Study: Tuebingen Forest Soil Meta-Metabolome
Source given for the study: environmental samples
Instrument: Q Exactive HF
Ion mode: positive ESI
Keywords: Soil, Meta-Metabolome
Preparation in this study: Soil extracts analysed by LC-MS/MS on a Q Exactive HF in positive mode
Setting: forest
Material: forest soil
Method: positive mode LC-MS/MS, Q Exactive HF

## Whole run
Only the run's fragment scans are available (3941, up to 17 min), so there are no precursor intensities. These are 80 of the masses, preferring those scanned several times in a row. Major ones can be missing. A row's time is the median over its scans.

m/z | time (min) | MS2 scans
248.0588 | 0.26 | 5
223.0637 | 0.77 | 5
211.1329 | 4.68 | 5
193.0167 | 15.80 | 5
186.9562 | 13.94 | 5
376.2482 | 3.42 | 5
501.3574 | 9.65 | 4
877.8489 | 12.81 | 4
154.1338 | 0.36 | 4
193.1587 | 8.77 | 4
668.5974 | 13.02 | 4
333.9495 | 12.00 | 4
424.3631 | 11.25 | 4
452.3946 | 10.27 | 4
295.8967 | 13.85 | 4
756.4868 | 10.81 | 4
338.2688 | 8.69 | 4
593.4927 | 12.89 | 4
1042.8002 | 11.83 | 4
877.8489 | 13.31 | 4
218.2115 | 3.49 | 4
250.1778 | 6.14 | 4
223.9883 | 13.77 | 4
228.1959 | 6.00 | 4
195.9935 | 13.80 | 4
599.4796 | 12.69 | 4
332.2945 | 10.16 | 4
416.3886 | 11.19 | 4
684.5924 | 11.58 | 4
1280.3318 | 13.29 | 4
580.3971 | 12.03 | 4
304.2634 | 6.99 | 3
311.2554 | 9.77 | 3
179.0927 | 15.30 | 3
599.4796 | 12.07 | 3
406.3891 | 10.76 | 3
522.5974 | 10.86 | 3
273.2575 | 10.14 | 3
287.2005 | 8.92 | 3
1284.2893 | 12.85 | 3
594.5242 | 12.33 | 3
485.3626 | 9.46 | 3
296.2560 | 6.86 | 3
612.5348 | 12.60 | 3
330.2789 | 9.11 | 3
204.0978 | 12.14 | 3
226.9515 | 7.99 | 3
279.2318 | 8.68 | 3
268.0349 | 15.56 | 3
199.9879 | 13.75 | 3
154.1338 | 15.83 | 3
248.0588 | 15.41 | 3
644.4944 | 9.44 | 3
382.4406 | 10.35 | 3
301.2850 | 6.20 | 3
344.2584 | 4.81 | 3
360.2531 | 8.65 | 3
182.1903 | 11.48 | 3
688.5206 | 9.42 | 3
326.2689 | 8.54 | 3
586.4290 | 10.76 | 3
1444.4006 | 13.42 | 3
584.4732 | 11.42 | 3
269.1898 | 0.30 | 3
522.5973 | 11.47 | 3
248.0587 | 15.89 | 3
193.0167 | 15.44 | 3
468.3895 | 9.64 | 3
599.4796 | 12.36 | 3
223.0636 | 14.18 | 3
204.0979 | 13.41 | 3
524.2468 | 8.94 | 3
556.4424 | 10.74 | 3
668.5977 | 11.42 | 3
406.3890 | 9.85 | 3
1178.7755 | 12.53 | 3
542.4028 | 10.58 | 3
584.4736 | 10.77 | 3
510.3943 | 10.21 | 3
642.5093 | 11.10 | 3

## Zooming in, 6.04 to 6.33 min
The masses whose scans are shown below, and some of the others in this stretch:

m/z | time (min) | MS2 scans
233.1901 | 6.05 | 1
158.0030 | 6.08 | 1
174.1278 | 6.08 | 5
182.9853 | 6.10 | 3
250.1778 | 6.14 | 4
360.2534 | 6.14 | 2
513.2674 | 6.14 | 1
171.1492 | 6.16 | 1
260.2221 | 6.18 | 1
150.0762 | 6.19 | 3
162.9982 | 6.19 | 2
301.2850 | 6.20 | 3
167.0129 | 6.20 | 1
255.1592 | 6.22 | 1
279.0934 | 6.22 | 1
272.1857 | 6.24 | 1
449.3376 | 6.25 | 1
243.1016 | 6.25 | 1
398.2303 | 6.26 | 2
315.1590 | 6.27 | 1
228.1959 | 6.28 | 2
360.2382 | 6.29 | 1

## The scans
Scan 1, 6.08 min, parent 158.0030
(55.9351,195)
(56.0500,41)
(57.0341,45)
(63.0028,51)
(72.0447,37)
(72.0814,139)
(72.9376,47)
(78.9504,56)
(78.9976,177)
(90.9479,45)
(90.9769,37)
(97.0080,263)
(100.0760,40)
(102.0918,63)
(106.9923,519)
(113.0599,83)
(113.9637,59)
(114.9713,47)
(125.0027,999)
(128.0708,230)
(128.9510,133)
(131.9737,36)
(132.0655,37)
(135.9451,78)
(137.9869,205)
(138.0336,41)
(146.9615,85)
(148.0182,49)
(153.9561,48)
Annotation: No annotation.

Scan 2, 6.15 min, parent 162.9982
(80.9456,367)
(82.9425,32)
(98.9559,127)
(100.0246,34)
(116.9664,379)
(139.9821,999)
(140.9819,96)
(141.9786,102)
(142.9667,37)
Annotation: Likely inorganic or metal-containing ion.

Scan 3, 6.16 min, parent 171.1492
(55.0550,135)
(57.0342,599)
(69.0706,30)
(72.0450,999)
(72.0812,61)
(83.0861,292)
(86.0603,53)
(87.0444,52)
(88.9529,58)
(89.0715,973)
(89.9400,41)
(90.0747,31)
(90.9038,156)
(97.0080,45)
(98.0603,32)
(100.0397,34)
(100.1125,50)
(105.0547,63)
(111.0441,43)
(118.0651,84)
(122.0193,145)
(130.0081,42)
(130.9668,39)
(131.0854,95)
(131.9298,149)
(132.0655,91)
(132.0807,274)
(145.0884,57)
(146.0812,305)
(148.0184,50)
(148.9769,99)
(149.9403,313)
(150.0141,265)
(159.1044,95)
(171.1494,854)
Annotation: Likely formula C9H18N2O ([M+H]+, ion C9H19N2O+).
Fragment ions: 171.1494 C9H19N2O+ precursor | 100.1125 C6H14N+ loss of C3H5NO | 89.0715 C3H9N2O+ loss of C6H10 | 86.0603 C4H8NO+ loss of C5H11N | 83.0861 C6H11+ loss of C3H8N2O | 72.0812 C4H10N+ loss of C5H9NO | 72.0450 C3H6NO+ loss of C6H13N | 57.0342 C3H5O+ | 55.0550 C4H7+

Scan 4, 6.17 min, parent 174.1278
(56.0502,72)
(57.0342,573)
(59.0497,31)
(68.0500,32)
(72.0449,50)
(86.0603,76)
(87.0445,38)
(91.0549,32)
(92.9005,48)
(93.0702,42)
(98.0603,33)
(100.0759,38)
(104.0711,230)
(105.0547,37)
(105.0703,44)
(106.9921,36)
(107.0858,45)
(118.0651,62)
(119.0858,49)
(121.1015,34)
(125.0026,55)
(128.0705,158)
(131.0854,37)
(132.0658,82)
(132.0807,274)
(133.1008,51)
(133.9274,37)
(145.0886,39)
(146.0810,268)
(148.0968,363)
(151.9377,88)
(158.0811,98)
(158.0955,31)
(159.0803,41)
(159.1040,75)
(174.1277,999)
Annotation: Best ion formula, uncertain: C12H16N+. Some main peaks are unassigned, so the spectrum may be mixed.

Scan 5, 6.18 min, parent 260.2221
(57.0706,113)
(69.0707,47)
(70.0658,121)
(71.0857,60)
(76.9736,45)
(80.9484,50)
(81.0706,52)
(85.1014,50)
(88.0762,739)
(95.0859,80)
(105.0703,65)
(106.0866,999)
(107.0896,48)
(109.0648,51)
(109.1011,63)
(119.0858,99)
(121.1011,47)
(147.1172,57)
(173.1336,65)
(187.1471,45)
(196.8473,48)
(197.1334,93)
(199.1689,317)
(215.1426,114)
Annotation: [M+H]+ of C14H29NO3, probably N,N-bis(2-hydroxyethyl)decanamide, CCCCCCCCCC(=O)N(CCO)CCO. Class: Fatty Acyls.
Ranked candidates for C14H29NO3 [M+H]+: 0.74 N,N-bis(2-hydroxyethyl)decanamide, CCCCCCCCCC(=O)N(CCO)CCO | 0.26 something else
Fragment ions: 199.1689 C12H23O2+ loss of C2H7NO | 147.1172 C11H15+ | 121.1011 C9H13+ | 119.0858 C9H11+ | 109.1011 C8H13+ | 109.0648 C7H9O+ | 106.0866 C4H12NO2+ | 105.0703 C8H9+ | 95.0859 C7H11+ | 88.0762 C4H10NO+ | 85.1014 C6H13+ | 81.0706 C6H9+ | 71.0857 C5H11+ | 70.0658 C4H8N+ | 69.0707 C5H9+ | 57.0706 C4H9+

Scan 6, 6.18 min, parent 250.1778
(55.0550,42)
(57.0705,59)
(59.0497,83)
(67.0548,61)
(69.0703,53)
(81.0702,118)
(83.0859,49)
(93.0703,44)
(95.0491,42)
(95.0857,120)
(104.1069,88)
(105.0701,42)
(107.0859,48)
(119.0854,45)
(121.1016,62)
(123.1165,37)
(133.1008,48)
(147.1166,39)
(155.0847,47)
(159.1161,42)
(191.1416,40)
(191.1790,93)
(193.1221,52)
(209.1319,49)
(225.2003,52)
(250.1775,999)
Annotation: Composition C13H25NNaO2+; not identified further. This ion alone may not settle the call.
Fragment ions: 250.1775 C13H25NNaO2+ precursor | 191.1416 C11H20NaO+ loss of C2H5NO | 159.1161 C12H15+ | 147.1166 C11H15+ | 133.1008 C10H13+ | 123.1165 C9H15+ | 121.1016 C9H13+ | 119.0854 C9H11+ | 107.0859 C8H11+ | 105.0701 C8H9+ | 104.1069 C5H14NO+ | 95.0857 C7H11+ | 95.0491 C6H7O+ | 93.0703 C7H9+ | 83.0859 C6H11+ | 81.0702 C6H9+ | 69.0703 C5H9+ | 67.0548 C5H7+ | 59.0497 C3H7O+ | 57.0705 C4H9+ | 55.0550 C4H7+

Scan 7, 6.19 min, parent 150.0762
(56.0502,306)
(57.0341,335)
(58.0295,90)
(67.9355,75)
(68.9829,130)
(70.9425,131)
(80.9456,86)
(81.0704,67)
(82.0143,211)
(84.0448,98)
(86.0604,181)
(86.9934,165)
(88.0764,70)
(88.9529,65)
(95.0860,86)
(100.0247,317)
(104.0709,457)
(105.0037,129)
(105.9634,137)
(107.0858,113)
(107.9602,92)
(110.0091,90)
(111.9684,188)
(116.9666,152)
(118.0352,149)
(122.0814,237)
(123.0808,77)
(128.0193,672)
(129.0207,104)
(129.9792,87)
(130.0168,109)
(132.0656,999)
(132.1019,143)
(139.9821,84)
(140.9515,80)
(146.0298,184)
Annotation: Likely formula C5H11NO4 ([M+H]+, ion C5H12NO4+).

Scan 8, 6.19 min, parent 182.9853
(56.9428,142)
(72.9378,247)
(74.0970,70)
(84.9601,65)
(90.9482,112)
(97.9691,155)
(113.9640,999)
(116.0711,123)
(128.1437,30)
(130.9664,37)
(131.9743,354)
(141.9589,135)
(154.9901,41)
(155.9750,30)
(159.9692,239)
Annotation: Likely inorganic or metal-containing ion.

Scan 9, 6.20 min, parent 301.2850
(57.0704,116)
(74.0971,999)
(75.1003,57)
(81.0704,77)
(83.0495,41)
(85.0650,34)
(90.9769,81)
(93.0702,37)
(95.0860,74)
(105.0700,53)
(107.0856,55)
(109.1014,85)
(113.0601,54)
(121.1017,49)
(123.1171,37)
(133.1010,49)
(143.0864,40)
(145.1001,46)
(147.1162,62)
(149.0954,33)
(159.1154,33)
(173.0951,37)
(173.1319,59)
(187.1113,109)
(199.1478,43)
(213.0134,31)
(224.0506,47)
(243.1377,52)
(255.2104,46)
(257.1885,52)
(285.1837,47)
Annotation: Best ion formula, uncertain: C17H37N2O2+. This scan alone may not settle the call.
Fragment ions: 147.1162 C11H15+ | 133.1010 C10H13+ | 121.1017 C9H13+ | 113.0601 C6H9O2+ | 109.1014 C8H13+ | 107.0856 C8H11+ | 105.0700 C8H9+ | 95.0860 C7H11+ | 83.0495 C5H7O+ | 81.0704 C6H9+ | 74.0971 C4H12N+ | 57.0704 C4H9+

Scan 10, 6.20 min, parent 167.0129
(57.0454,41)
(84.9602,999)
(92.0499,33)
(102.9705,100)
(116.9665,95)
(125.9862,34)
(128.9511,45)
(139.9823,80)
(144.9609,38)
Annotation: Likely inorganic or metal-containing ion.

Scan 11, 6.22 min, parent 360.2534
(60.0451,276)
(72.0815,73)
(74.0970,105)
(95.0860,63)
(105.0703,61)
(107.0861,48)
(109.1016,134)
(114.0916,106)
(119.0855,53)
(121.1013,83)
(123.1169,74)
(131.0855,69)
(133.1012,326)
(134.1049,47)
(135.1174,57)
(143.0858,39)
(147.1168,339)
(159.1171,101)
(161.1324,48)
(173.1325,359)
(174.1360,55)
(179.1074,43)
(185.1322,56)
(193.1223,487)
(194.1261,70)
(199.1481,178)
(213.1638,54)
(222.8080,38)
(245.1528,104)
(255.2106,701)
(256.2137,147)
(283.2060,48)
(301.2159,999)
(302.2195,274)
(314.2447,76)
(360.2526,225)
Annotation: Likely formula C22H33NO3 ([M+H]+, ion C22H34NO3+). Class: Prenol lipids.
Fragment ions: 360.2526 C22H34NO3+ precursor | 301.2159 C20H29O2+ loss of C2H5NO | 283.2060 C20H27O+ loss of C2H7NO2 | 255.2106 C19H27+ | 213.1638 C16H21+ | 199.1481 C15H19+ | 193.1223 C12H17O2+ | 185.1322 C14H17+ | 179.1074 C11H15O2+ | 173.1325 C13H17+ | 161.1324 C12H17+ | 159.1171 C12H15+ | 147.1168 C11H15+ | 135.1174 C10H15+ | 133.1012 C10H13+ | 131.0855 C10H11+ | 123.1169 C9H15+ | 121.1013 C9H13+ | 119.0855 C9H11+ | 114.0916 C6H12NO+ | 109.1016 C8H13+ | 107.0861 C8H11+ | 105.0703 C8H9+ | 95.0860 C7H11+ | 74.0970 C4H12N+ | 72.0815 C4H10N+ | 60.0451 C2H6NO+

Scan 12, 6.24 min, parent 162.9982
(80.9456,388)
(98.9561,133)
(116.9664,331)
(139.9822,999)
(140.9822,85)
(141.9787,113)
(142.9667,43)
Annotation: Likely inorganic or metal-containing ion.

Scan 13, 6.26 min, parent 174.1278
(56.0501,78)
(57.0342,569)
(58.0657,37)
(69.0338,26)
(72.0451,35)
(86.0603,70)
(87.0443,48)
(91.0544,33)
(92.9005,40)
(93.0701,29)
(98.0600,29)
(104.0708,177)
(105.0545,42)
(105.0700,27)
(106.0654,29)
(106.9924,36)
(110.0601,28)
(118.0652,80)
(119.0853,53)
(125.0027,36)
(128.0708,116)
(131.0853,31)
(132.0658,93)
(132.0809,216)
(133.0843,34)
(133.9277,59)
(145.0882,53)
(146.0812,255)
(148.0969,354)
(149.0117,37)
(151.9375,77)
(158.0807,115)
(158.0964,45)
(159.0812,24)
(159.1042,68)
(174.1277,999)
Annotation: Best ion formula, uncertain: C12H16N+. Some main peaks are unassigned, so the spectrum may be mixed.

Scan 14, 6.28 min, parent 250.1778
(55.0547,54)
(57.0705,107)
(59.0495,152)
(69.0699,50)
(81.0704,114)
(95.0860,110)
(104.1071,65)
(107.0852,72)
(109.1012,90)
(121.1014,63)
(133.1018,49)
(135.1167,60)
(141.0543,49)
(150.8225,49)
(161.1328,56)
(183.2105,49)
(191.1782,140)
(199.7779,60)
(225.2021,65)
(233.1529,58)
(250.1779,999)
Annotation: Likely formula C13H25NO2 ([M+Na]+, ion C13H25NNaO2+). This ion alone may not settle the call.
Fragment ions: 250.1779 C13H25NNaO2+ precursor | 161.1328 C12H17+ | 135.1167 C10H15+ | 133.1018 C10H13+ | 121.1014 C9H13+ | 109.1012 C8H13+ | 107.0852 C8H11+ | 104.1071 C5H14NO+ | 95.0860 C7H11+ | 81.0704 C6H9+ | 69.0699 C5H9+ | 59.0495 C3H7O+ | 57.0705 C4H9+ | 55.0547 C4H7+

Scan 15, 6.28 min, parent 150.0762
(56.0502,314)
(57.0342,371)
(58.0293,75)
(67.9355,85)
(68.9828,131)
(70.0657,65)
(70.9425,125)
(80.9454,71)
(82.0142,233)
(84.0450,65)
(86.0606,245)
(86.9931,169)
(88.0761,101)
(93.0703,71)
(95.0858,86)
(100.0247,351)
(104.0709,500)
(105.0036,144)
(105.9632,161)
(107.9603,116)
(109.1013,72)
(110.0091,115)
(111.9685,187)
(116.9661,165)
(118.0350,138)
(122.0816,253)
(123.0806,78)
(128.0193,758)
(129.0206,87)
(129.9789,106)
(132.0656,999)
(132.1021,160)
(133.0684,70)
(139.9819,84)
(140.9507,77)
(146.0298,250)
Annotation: Likely formula C5H11NO4 ([M+H]+, ion C5H12NO4+).

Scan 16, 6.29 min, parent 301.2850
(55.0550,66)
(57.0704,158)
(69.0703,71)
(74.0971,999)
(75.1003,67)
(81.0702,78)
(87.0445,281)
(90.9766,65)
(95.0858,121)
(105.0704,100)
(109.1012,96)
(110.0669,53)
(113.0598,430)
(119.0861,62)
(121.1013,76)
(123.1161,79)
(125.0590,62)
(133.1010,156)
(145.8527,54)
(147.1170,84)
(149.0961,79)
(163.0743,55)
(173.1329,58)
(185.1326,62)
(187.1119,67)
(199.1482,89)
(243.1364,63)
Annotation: Best ion formula, uncertain: C17H37N2O2+. This scan alone may not settle the call.
Fragment ions: 149.0961 C10H13O+ | 147.1170 C11H15+ | 133.1010 C10H13+ | 125.0590 C7H9O2+ | 123.1161 C9H15+ | 121.1013 C9H13+ | 119.0861 C9H11+ | 113.0598 C6H9O2+ | 109.1012 C8H13+ | 105.0704 C8H9+ | 95.0858 C7H11+ | 87.0445 C4H7O2+ | 81.0702 C6H9+ | 74.0971 C4H12N+ | 69.0703 C5H9+ | 57.0704 C4H9+ | 55.0550 C4H7+

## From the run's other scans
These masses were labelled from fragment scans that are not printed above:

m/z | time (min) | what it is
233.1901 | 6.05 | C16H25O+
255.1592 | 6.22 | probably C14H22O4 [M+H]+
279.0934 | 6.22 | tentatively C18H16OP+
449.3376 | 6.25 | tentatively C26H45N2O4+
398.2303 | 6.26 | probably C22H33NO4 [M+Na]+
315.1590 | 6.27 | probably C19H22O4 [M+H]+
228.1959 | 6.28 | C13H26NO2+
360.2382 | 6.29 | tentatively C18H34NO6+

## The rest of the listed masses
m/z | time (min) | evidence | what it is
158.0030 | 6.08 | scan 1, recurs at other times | unlabelled (perhaps background, or a peak's tail)
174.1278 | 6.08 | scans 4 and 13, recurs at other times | tentatively C12H16N+ (the spectrum may be mixed) (perhaps background, or a peak's tail)
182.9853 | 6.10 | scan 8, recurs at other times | probably an inorganic or metal-containing ion (perhaps background, or a peak's tail)
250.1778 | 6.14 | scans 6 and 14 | probably C13H25NO2 [M+Na]+
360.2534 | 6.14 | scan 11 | probably C22H33NO3 [M+H]+
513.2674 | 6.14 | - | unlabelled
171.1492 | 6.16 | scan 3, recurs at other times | probably C9H18N2O [M+H]+ (perhaps background, or a peak's tail)
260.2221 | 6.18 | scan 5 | likely N,N-bis(2-hydroxyethyl)decanamide, C14H29NO3 [M+H]+, usually a lab contaminant
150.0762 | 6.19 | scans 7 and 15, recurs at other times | probably C5H11NO4 [M+H]+ (perhaps background, or a peak's tail)
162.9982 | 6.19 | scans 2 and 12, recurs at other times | probably an inorganic or metal-containing ion (perhaps background, or a peak's tail)
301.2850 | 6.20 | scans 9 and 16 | tentatively C17H37N2O2+
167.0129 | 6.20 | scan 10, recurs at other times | probably an inorganic or metal-containing ion (perhaps background, or a peak's tail)
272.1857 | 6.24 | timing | probably [M+NH4]+ of the molecule that gives 255.1592 (C14H22O4)
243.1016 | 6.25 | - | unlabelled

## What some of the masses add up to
- At 6.22 min, 2 masses probably come from one molecule, C14H22O4: 255.1592 [M+H]+ and 272.1857 [M+NH4]+.